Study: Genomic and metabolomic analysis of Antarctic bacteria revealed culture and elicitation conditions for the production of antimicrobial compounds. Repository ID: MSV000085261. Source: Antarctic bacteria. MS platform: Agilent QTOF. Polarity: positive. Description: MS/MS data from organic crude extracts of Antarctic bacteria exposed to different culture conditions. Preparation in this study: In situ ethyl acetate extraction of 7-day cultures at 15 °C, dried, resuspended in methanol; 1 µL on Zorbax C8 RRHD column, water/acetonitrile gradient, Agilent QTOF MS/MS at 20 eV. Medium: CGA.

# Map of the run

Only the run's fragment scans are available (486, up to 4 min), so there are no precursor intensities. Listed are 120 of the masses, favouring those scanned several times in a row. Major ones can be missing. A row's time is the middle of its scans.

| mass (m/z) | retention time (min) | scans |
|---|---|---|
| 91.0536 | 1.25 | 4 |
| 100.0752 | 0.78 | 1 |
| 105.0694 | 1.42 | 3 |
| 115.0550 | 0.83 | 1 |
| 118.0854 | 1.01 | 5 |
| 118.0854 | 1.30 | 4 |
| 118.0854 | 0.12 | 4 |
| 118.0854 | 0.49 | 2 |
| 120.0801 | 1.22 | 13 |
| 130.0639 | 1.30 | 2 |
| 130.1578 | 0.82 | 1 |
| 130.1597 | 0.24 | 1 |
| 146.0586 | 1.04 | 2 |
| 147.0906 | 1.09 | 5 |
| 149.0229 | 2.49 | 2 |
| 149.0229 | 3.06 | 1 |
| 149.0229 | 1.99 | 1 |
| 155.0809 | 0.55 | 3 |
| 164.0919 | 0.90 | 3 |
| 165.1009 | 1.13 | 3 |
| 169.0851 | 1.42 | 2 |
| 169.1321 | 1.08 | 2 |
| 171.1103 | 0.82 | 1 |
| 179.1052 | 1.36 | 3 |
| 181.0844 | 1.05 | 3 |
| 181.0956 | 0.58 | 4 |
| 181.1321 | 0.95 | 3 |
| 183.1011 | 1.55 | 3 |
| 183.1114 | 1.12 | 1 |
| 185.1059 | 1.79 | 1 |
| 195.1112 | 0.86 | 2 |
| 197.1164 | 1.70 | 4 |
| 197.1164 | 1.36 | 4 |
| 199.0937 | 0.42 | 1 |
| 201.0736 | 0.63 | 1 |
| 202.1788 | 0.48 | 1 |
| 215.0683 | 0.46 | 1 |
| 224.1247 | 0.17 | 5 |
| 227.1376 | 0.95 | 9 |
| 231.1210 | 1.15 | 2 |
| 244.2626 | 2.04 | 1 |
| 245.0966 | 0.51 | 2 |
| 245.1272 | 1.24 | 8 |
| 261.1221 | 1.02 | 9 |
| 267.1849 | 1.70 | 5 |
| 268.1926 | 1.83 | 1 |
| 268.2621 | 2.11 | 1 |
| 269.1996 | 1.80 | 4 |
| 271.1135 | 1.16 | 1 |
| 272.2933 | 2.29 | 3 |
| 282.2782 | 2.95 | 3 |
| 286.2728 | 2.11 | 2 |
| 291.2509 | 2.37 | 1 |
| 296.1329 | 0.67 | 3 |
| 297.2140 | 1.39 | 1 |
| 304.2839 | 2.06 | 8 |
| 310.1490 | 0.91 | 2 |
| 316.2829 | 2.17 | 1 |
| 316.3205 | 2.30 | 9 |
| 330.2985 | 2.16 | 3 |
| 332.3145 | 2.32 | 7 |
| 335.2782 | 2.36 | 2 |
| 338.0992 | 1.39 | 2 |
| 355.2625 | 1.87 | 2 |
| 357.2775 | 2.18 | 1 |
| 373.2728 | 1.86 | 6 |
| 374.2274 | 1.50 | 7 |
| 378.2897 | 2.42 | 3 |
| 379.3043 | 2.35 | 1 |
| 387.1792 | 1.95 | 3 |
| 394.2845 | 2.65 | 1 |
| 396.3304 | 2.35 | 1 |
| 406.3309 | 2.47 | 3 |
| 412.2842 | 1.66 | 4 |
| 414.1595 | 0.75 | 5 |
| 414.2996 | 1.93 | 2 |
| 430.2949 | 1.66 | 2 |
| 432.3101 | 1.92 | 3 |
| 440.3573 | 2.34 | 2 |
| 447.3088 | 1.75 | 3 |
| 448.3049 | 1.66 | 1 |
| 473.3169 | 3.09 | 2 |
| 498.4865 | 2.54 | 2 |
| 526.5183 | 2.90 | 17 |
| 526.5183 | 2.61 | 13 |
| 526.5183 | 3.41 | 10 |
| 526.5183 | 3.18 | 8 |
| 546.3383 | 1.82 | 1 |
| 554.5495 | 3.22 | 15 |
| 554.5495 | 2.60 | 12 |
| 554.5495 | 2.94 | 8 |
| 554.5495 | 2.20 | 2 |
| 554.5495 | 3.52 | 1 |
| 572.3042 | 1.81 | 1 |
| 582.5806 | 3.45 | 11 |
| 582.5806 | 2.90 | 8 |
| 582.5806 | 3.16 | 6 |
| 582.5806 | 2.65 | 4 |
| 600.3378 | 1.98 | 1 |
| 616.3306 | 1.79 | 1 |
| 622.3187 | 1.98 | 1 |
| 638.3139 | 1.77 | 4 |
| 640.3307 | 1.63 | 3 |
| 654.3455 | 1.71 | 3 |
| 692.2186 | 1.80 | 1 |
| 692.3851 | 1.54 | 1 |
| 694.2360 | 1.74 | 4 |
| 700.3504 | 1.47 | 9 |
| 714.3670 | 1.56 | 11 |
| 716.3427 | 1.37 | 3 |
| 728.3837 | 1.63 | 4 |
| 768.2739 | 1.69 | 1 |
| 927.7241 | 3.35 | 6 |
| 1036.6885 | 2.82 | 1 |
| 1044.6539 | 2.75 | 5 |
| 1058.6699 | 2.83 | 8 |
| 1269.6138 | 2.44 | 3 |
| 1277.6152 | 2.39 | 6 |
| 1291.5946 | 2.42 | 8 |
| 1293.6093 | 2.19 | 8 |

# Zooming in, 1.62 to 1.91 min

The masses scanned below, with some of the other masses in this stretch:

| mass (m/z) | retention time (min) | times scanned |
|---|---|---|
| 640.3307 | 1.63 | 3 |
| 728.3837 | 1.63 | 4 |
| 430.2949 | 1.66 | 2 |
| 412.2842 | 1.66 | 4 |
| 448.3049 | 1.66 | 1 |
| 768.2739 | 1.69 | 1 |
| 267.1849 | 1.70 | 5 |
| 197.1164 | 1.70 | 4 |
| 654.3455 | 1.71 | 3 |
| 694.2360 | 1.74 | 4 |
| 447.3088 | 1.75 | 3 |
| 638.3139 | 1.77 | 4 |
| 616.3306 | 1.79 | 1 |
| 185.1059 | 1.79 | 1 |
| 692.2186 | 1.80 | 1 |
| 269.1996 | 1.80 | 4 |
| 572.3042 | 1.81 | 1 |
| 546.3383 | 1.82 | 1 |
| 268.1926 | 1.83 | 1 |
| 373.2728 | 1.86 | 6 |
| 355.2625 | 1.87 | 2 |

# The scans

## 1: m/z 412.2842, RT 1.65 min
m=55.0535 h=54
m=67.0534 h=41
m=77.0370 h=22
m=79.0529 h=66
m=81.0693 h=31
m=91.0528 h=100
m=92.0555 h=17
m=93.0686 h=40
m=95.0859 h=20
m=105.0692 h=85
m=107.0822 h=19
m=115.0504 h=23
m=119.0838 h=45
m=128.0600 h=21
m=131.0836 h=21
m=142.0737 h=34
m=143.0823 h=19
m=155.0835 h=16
Best ion formula, uncertain: C26H38NO3+. This ion alone may not settle the call.
Peak formulas, by exact mass: 55.0535 C4H7+ | 67.0534 C5H7+ | 77.0370 C6H5+ | 79.0529 C6H7+ | 81.0693 C6H9+ | 91.0528 C7H7+ | 93.0686 C7H9+ | 95.0859 C7H11+ | 105.0692 C8H9+ | 119.0838 C9H11+ | 131.0836 C10H11+ | 155.0835 C12H11+

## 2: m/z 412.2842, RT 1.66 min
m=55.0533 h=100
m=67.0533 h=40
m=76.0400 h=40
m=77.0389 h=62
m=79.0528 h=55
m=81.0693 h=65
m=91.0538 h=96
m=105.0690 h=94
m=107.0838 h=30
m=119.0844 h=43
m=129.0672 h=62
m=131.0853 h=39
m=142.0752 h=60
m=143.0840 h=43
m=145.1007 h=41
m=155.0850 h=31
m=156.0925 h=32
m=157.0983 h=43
Best ion formula, uncertain: C26H38NO3+. This ion alone may not settle the call.
Peak formulas, by exact mass: 55.0533 C4H7+ | 67.0533 C5H7+ | 76.0400 C2H6NO2+ | 77.0389 C6H5+ | 79.0528 C6H7+ | 81.0693 C6H9+ | 91.0538 C7H7+ | 105.0690 C8H9+ | 107.0838 C8H11+ | 119.0844 C9H11+ | 131.0853 C10H11+ | 143.0840 C11H11+ | 145.1007 C11H13+ | 155.0850 C12H11+

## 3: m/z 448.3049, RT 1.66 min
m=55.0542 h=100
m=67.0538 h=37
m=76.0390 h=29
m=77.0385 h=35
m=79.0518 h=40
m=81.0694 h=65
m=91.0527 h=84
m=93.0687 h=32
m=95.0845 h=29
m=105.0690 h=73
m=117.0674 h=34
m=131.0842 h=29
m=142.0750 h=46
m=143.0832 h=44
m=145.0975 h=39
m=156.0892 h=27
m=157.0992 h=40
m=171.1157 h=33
C26H42NO5+; most likely C26H41NO5 as [M+H]+. No structure assigned. Likely class: Steroids and steroid derivatives.
Peak formulas, by exact mass: 55.0542 C4H7+ | 67.0538 C5H7+ | 76.0390 C2H6NO2+ | 77.0385 C6H5+ | 81.0694 C6H9+ | 91.0527 C7H7+ | 93.0687 C7H9+ | 95.0845 C7H11+ | 105.0690 C8H9+ | 131.0842 C10H11+ | 157.0992 C12H13+ | 171.1157 C13H15+

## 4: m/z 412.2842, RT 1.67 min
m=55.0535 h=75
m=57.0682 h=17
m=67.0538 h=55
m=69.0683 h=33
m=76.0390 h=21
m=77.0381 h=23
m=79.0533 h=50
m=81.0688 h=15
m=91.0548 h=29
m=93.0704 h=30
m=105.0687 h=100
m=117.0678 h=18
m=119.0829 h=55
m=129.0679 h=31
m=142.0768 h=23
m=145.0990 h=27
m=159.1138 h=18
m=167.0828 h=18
Comes out with scan 3, and the two masses fit one molecule, C26H41NO5, as [M+H]+ there and [M+H-2H2O]+ here. That would make the ion C26H38NO3+.
Peak formulas, by exact mass: 55.0535 C4H7+ | 57.0682 C4H9+ | 67.0538 C5H7+ | 69.0683 C5H9+ | 76.0390 C2H6NO2+ | 77.0381 C6H5+ | 79.0533 C6H7+ | 81.0688 C6H9+ | 91.0548 C7H7+ | 93.0704 C7H9+ | 105.0687 C8H9+ | 129.0679 C10H9+

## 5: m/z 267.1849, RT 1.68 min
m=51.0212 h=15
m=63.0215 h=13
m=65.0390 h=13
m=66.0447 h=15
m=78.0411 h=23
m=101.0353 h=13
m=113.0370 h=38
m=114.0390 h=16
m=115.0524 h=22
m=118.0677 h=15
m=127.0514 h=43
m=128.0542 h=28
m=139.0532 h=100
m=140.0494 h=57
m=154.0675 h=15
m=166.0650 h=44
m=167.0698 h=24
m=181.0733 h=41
Probably not a sample metabolite as such: calcium adduct ion, CaC14H29NO+.

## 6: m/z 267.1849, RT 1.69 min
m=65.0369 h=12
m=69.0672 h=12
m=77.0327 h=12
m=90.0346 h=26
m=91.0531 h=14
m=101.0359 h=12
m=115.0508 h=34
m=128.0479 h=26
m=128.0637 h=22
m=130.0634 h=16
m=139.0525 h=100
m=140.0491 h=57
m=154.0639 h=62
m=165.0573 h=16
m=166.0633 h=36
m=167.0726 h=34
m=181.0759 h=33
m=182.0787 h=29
Composition C18H23N2+; not identified further. A better scan would help confirm this.
Peak formulas, by exact mass: 65.0369 C5H5+ | 90.0346 C6H4N+ | 91.0531 C7H7+ | 128.0479 C9H6N+ | 130.0634 C9H8N+ | 139.0525 C11H7+ | 140.0491 C10H6N+ | 154.0639 C11H8N+ | 166.0633 C12H8N+ | 181.0759 C12H9N2+ loss of C6H14

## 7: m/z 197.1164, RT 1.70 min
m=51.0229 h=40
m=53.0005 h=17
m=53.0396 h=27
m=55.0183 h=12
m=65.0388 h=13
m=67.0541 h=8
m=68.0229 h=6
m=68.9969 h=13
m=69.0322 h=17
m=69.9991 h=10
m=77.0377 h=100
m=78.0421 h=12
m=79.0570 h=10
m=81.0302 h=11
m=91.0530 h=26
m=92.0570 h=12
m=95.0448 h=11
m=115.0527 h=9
C11H17O3+; most likely C11H16O3 as [M+H]+. No structure assigned.
Peak formulas, by exact mass: 51.0229 C4H3+ | 53.0005 C3HO+ | 53.0396 C4H5+ | 55.0183 C3H3O+ | 65.0388 C5H5+ | 67.0541 C5H7+ | 68.9969 C3HO2+ | 69.0322 C4H5O+ | 77.0377 C6H5+ | 91.0530 C7H7+ | 115.0527 C9H7+

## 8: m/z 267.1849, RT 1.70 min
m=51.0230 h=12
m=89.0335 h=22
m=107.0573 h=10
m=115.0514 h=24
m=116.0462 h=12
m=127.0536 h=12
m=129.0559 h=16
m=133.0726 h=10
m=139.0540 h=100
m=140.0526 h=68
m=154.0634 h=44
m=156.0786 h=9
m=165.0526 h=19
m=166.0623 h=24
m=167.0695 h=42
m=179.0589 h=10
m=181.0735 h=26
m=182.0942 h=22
Probably not a sample metabolite as such: calcium adduct ion, CaC14H29NO+.

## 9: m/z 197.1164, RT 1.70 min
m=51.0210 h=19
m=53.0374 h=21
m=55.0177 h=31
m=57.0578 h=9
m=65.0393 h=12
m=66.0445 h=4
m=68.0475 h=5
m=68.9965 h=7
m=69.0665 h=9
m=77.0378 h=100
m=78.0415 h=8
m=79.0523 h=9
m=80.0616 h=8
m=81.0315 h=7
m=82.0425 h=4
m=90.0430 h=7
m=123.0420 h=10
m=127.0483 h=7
C11H17O3+; most likely C11H16O3 as [M+H]+. No structure assigned.
Peak formulas, by exact mass: 53.0374 C4H5+ | 55.0177 C3H3O+ | 65.0393 C5H5+ | 68.9965 C3HO2+ | 77.0378 C6H5+ | 79.0523 C6H7+

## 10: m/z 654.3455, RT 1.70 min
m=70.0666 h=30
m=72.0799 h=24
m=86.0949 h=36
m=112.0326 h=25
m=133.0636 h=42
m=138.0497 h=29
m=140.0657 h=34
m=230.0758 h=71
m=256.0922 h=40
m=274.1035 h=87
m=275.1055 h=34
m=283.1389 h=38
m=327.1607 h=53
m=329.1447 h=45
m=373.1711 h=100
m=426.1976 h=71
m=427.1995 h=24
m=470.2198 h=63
By mass alone: 86.0949 C5H12N+, 72.0799 C4H10N+. Possible markers: 86.0949 (leucine or isoleucine immonium).

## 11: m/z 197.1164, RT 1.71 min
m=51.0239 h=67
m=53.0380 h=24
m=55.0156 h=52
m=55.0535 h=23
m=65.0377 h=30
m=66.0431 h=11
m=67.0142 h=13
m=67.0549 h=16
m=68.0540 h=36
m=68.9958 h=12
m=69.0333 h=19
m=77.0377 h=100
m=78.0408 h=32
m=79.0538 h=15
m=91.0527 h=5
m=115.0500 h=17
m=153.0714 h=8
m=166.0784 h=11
C11H17O3+; most likely C11H16O3 as [M+H]+. No structure assigned.
Peak formulas, by exact mass: 51.0239 C4H3+ | 53.0380 C4H5+ | 55.0535 C4H7+ | 65.0377 C5H5+ | 67.0549 C5H7+ | 68.9958 C3HO2+ | 69.0333 C4H5O+ | 77.0377 C6H5+ | 79.0538 C6H7+ | 91.0527 C7H7+

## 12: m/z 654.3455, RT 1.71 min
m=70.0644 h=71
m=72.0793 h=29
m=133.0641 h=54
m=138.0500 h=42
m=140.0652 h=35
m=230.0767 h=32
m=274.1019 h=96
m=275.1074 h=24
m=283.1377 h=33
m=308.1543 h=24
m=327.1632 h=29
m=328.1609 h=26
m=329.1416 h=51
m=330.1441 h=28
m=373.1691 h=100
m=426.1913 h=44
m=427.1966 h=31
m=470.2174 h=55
By mass alone: 72.0793 C4H10N+, 70.0644 C4H8N+. Possible markers: 70.0644 (proline immonium).

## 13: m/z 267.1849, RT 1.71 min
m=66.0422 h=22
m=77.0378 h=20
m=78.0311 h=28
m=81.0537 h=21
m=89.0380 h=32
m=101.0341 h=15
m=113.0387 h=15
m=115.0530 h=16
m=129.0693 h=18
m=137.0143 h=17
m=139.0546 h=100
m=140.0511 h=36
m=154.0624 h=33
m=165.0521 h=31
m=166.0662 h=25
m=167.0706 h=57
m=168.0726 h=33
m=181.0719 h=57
Composition C18H23N2+; not identified further. A better scan would help confirm this. Much of the strong signal is not assigned to this ion.

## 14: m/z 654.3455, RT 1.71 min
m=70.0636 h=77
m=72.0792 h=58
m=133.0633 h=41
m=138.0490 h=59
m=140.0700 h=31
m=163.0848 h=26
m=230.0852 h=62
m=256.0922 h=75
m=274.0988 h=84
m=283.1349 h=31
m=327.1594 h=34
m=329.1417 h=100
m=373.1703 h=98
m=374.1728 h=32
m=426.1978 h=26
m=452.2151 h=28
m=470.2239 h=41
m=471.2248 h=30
By mass alone: 72.0792 C4H10N+, 70.0636 C4H8N+. Possible markers: 70.0636 (proline immonium).

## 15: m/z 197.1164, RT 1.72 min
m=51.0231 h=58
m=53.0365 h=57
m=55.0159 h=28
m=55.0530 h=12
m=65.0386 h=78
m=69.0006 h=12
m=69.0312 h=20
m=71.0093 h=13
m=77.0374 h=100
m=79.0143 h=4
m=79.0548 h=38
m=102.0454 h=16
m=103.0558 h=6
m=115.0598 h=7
C11H17O3+; most likely C11H16O3 as [M+H]+. No structure assigned.
Peak formulas, by exact mass: 51.0231 C4H3+ | 55.0530 C4H7+ | 65.0386 C5H5+ | 77.0374 C6H5+ | 79.0548 C6H7+

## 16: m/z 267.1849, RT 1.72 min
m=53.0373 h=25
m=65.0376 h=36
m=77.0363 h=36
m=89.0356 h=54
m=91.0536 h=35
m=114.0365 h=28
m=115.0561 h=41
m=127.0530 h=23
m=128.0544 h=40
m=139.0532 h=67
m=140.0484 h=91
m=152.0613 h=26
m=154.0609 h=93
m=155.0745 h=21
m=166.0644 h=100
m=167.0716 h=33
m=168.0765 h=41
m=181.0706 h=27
Probably not a sample metabolite as such: calcium adduct ion, CaC14H29NO+.

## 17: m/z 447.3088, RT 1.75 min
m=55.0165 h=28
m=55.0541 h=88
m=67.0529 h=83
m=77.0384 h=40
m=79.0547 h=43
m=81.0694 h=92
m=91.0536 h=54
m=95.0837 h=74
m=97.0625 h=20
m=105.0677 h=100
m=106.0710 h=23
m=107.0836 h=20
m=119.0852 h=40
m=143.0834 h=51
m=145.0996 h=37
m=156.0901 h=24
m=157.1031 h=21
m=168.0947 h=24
C27H43O5+; most likely C27H42O5 as [M+H]+. No structure assigned. Likely class: Steroids and steroid derivatives.
Peak formulas, by exact mass: 55.0165 C3H3O+ | 55.0541 C4H7+ | 67.0529 C5H7+ | 77.0384 C6H5+ | 79.0547 C6H7+ | 81.0694 C6H9+ | 91.0536 C7H7+ | 95.0837 C7H11+ | 107.0836 C8H11+ | 119.0852 C9H11+ | 143.0834 C11H11+ | 145.0996 C11H13+

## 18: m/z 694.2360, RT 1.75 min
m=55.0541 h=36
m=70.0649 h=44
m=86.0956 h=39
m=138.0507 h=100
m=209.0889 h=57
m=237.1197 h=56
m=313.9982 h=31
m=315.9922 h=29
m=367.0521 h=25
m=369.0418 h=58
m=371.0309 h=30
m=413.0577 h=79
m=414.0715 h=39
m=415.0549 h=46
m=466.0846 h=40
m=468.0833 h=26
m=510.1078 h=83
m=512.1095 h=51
By mass alone: 86.0956 C5H12N+, 70.0649 C4H8N+, 55.0541 C4H7+. Possible markers: 86.0956 (leucine or isoleucine immonium), 70.0649 (proline immonium).

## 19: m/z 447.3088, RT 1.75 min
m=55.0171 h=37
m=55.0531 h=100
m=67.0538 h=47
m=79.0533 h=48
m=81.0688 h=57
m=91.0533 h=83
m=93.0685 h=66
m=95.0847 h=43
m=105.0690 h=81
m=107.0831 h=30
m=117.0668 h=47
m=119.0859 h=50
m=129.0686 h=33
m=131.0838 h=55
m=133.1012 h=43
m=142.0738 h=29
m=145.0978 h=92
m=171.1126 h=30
C27H43O5+; most likely C27H42O5 as [M+H]+. No structure assigned. Likely class: Steroids and steroid derivatives.
Peak formulas, by exact mass: 55.0171 C3H3O+ | 55.0531 C4H7+ | 67.0538 C5H7+ | 79.0533 C6H7+ | 81.0688 C6H9+ | 91.0533 C7H7+ | 93.0685 C7H9+ | 95.0847 C7H11+ | 105.0690 C8H9+ | 119.0859 C9H11+ | 129.0686 C10H9+ | 131.0838 C10H11+ | 133.1012 C10H13+

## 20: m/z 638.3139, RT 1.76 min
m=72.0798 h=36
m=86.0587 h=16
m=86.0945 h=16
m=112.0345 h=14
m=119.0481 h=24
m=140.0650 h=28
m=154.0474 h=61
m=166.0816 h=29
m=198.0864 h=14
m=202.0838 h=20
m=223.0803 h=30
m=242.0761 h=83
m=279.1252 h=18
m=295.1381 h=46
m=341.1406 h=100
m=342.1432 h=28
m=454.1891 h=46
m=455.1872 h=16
By mass alone: 86.0945 C5H12N+, 86.0587 C4H8NO+, 72.0798 C4H10N+. Possible markers: 86.0945 (leucine or isoleucine immonium).

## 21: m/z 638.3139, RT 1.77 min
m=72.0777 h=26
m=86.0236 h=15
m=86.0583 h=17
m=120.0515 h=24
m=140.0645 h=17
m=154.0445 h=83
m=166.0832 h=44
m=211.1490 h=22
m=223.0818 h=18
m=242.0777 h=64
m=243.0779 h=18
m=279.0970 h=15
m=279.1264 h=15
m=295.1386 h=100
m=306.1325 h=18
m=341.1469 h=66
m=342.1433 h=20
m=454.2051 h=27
By mass alone: 86.0583 C4H8NO+, 86.0236 C3H4NO2+.

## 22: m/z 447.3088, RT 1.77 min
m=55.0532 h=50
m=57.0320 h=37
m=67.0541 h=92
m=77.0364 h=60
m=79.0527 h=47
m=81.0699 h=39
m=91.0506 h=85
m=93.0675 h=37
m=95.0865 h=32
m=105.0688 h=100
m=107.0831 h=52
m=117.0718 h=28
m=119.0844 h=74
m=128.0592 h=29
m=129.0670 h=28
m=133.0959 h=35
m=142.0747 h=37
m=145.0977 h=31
C27H43O5+; most likely C27H42O5 as [M+H]+. No structure assigned. Much of the strong signal is not assigned to this ion.

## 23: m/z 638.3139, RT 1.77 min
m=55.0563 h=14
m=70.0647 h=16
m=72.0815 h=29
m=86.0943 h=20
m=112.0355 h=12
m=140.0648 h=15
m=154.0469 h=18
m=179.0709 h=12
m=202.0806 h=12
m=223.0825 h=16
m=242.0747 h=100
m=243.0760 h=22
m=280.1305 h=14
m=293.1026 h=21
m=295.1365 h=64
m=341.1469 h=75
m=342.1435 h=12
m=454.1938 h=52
By mass alone: 72.0815 C4H10N+, 70.0647 C4H8N+. Possible markers: 70.0647 (proline immonium).

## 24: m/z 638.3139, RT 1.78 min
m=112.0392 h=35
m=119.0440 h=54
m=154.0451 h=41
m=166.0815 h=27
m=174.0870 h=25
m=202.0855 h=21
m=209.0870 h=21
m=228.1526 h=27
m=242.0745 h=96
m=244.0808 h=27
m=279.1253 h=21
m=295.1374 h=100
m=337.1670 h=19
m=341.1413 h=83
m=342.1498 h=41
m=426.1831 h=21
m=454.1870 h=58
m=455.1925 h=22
By mass alone: 112.0392 C5H6NO2+.

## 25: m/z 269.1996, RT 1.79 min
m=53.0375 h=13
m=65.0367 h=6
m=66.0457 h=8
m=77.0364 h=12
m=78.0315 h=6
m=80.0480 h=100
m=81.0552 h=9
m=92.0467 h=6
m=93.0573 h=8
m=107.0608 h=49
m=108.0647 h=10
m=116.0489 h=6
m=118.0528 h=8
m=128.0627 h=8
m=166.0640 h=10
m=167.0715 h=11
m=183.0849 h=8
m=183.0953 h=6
[M+H]+ of C18H24N2, probably 6PPD, CC(C)CC(C)Nc1ccc(Nc2ccccc2)cc1. Likely class: Organonitrogen compounds.
Peak formulas, by exact mass: 53.0375 C4H5+ | 80.0480 C5H6N+ | 107.0608 C6H7N2+ | 116.0489 C8H6N+
Structure candidates for C18H24N2 [M+H]+, most likely first: 6PPD, CC(C)CC(C)Nc1ccc(Nc2ccccc2)cc1 (87%) | 4-N-hexan-2-yl-1-N-phenylbenzene-1,4-diamine, CCCCC(C)Nc1ccc(Nc2ccccc2)cc1 (4%) | none of these (9%)

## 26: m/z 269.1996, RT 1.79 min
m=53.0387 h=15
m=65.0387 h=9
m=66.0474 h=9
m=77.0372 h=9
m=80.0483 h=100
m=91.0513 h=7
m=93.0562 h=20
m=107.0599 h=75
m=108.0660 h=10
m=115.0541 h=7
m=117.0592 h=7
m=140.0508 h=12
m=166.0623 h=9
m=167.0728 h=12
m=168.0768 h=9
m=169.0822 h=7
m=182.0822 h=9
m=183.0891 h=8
[M+H]+ of C18H24N2, probably 6PPD, CC(C)CC(C)Nc1ccc(Nc2ccccc2)cc1. Likely class: Organonitrogen compounds.
Peak formulas, by exact mass: 53.0387 C4H5+ | 65.0387 C5H5+ | 77.0372 C6H5+ phenyl | 80.0483 C5H6N+ | 107.0599 C6H7N2+ | 115.0541 C9H7+
Structure candidates for C18H24N2 [M+H]+, most likely first: 6PPD, CC(C)CC(C)Nc1ccc(Nc2ccccc2)cc1 (88%) | 4-N-hexan-2-yl-1-N-phenylbenzene-1,4-diamine, CCCCC(C)Nc1ccc(Nc2ccccc2)cc1 (4%) | none of these (8%)

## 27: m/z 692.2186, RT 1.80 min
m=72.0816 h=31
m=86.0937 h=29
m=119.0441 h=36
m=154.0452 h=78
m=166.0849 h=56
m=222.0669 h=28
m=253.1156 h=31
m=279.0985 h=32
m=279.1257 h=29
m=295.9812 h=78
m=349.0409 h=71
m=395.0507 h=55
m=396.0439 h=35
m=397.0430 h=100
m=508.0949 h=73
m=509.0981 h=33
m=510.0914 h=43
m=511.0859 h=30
By mass alone: 72.0816 C4H10N+.

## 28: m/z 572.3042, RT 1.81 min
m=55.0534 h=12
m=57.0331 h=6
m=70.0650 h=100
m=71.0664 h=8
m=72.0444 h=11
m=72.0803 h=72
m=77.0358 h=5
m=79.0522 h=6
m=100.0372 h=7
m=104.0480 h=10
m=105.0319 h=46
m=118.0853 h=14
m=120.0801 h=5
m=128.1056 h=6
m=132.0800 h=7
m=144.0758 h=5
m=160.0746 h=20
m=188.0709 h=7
By mass alone: 118.0853 C5H12NO2+, 72.0803 C4H10N+, 72.0444 C3H6NO+, 70.0650 C4H8N+, 57.0331 C3H5O+, 55.0534 C4H7+. Possible markers: 70.0650 (proline immonium).

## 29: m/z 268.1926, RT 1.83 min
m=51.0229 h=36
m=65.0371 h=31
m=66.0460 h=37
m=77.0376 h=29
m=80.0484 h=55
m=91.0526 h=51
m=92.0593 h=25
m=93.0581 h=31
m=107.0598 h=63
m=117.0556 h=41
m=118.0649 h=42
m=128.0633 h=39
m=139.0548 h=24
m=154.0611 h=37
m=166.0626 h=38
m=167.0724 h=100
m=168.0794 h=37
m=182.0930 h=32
By mass alone: 51.0229 C4H3+.

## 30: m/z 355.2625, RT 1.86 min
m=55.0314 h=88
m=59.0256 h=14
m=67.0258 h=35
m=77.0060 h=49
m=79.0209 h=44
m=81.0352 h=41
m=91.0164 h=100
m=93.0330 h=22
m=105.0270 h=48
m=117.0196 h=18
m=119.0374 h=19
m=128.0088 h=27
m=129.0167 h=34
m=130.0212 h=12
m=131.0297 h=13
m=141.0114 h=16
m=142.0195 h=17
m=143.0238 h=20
Composition C24H35O2+; not identified further. This ion alone may not settle the call. Much of the strong signal is not assigned to this ion.

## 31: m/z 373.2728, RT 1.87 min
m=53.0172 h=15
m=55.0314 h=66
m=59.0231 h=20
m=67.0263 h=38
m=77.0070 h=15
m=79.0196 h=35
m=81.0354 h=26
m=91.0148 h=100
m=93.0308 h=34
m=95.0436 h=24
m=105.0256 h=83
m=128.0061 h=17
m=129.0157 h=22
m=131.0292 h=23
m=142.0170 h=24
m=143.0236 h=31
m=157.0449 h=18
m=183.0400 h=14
Composition C24H37O3+; not identified further. A better scan would help confirm this. Much of the strong signal is not assigned to this ion.

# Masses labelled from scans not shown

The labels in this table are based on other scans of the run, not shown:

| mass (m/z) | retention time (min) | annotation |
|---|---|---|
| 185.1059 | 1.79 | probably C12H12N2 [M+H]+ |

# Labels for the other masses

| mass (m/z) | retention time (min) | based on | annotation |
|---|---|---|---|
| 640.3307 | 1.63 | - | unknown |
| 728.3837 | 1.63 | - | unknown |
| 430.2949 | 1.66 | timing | probably [M+H-H2O]+ of the molecule that gives 448.3049 (C26H41NO5) |
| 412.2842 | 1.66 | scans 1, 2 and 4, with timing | probably [M+H-2H2O]+ of the molecule that gives 448.3049 (C26H41NO5) |
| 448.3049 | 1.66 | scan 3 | probably C26H41NO5 [M+H]+ |
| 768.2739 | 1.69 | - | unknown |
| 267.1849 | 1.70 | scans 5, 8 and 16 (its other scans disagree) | probably a calcium adduct ion |
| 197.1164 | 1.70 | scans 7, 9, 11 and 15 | probably C11H16O3 [M+H]+ |
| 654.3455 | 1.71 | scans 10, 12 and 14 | unknown |
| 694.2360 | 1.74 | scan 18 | unknown |
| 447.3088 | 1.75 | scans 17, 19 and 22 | probably C27H42O5 [M+H]+ |
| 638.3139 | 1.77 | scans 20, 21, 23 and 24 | unknown |
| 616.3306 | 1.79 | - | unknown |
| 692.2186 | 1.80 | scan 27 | unknown |
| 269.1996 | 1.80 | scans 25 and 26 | likely 6PPD, C18H24N2 [M+H]+, usually a lab contaminant |
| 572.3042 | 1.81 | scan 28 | unknown |
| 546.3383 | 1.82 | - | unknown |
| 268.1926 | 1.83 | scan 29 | unknown |
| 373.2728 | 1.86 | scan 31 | probably C24H37O3+ (the spectrum may be mixed) |
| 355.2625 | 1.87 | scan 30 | probably C24H35O2+ (the spectrum may be mixed) |

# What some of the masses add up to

- At 1.66 min, 3 masses probably come from one molecule, C26H41NO5: 448.3049 [M+H]+, 430.2949 [M+H-H2O]+ and 412.2842 [M+H-2H2O]+.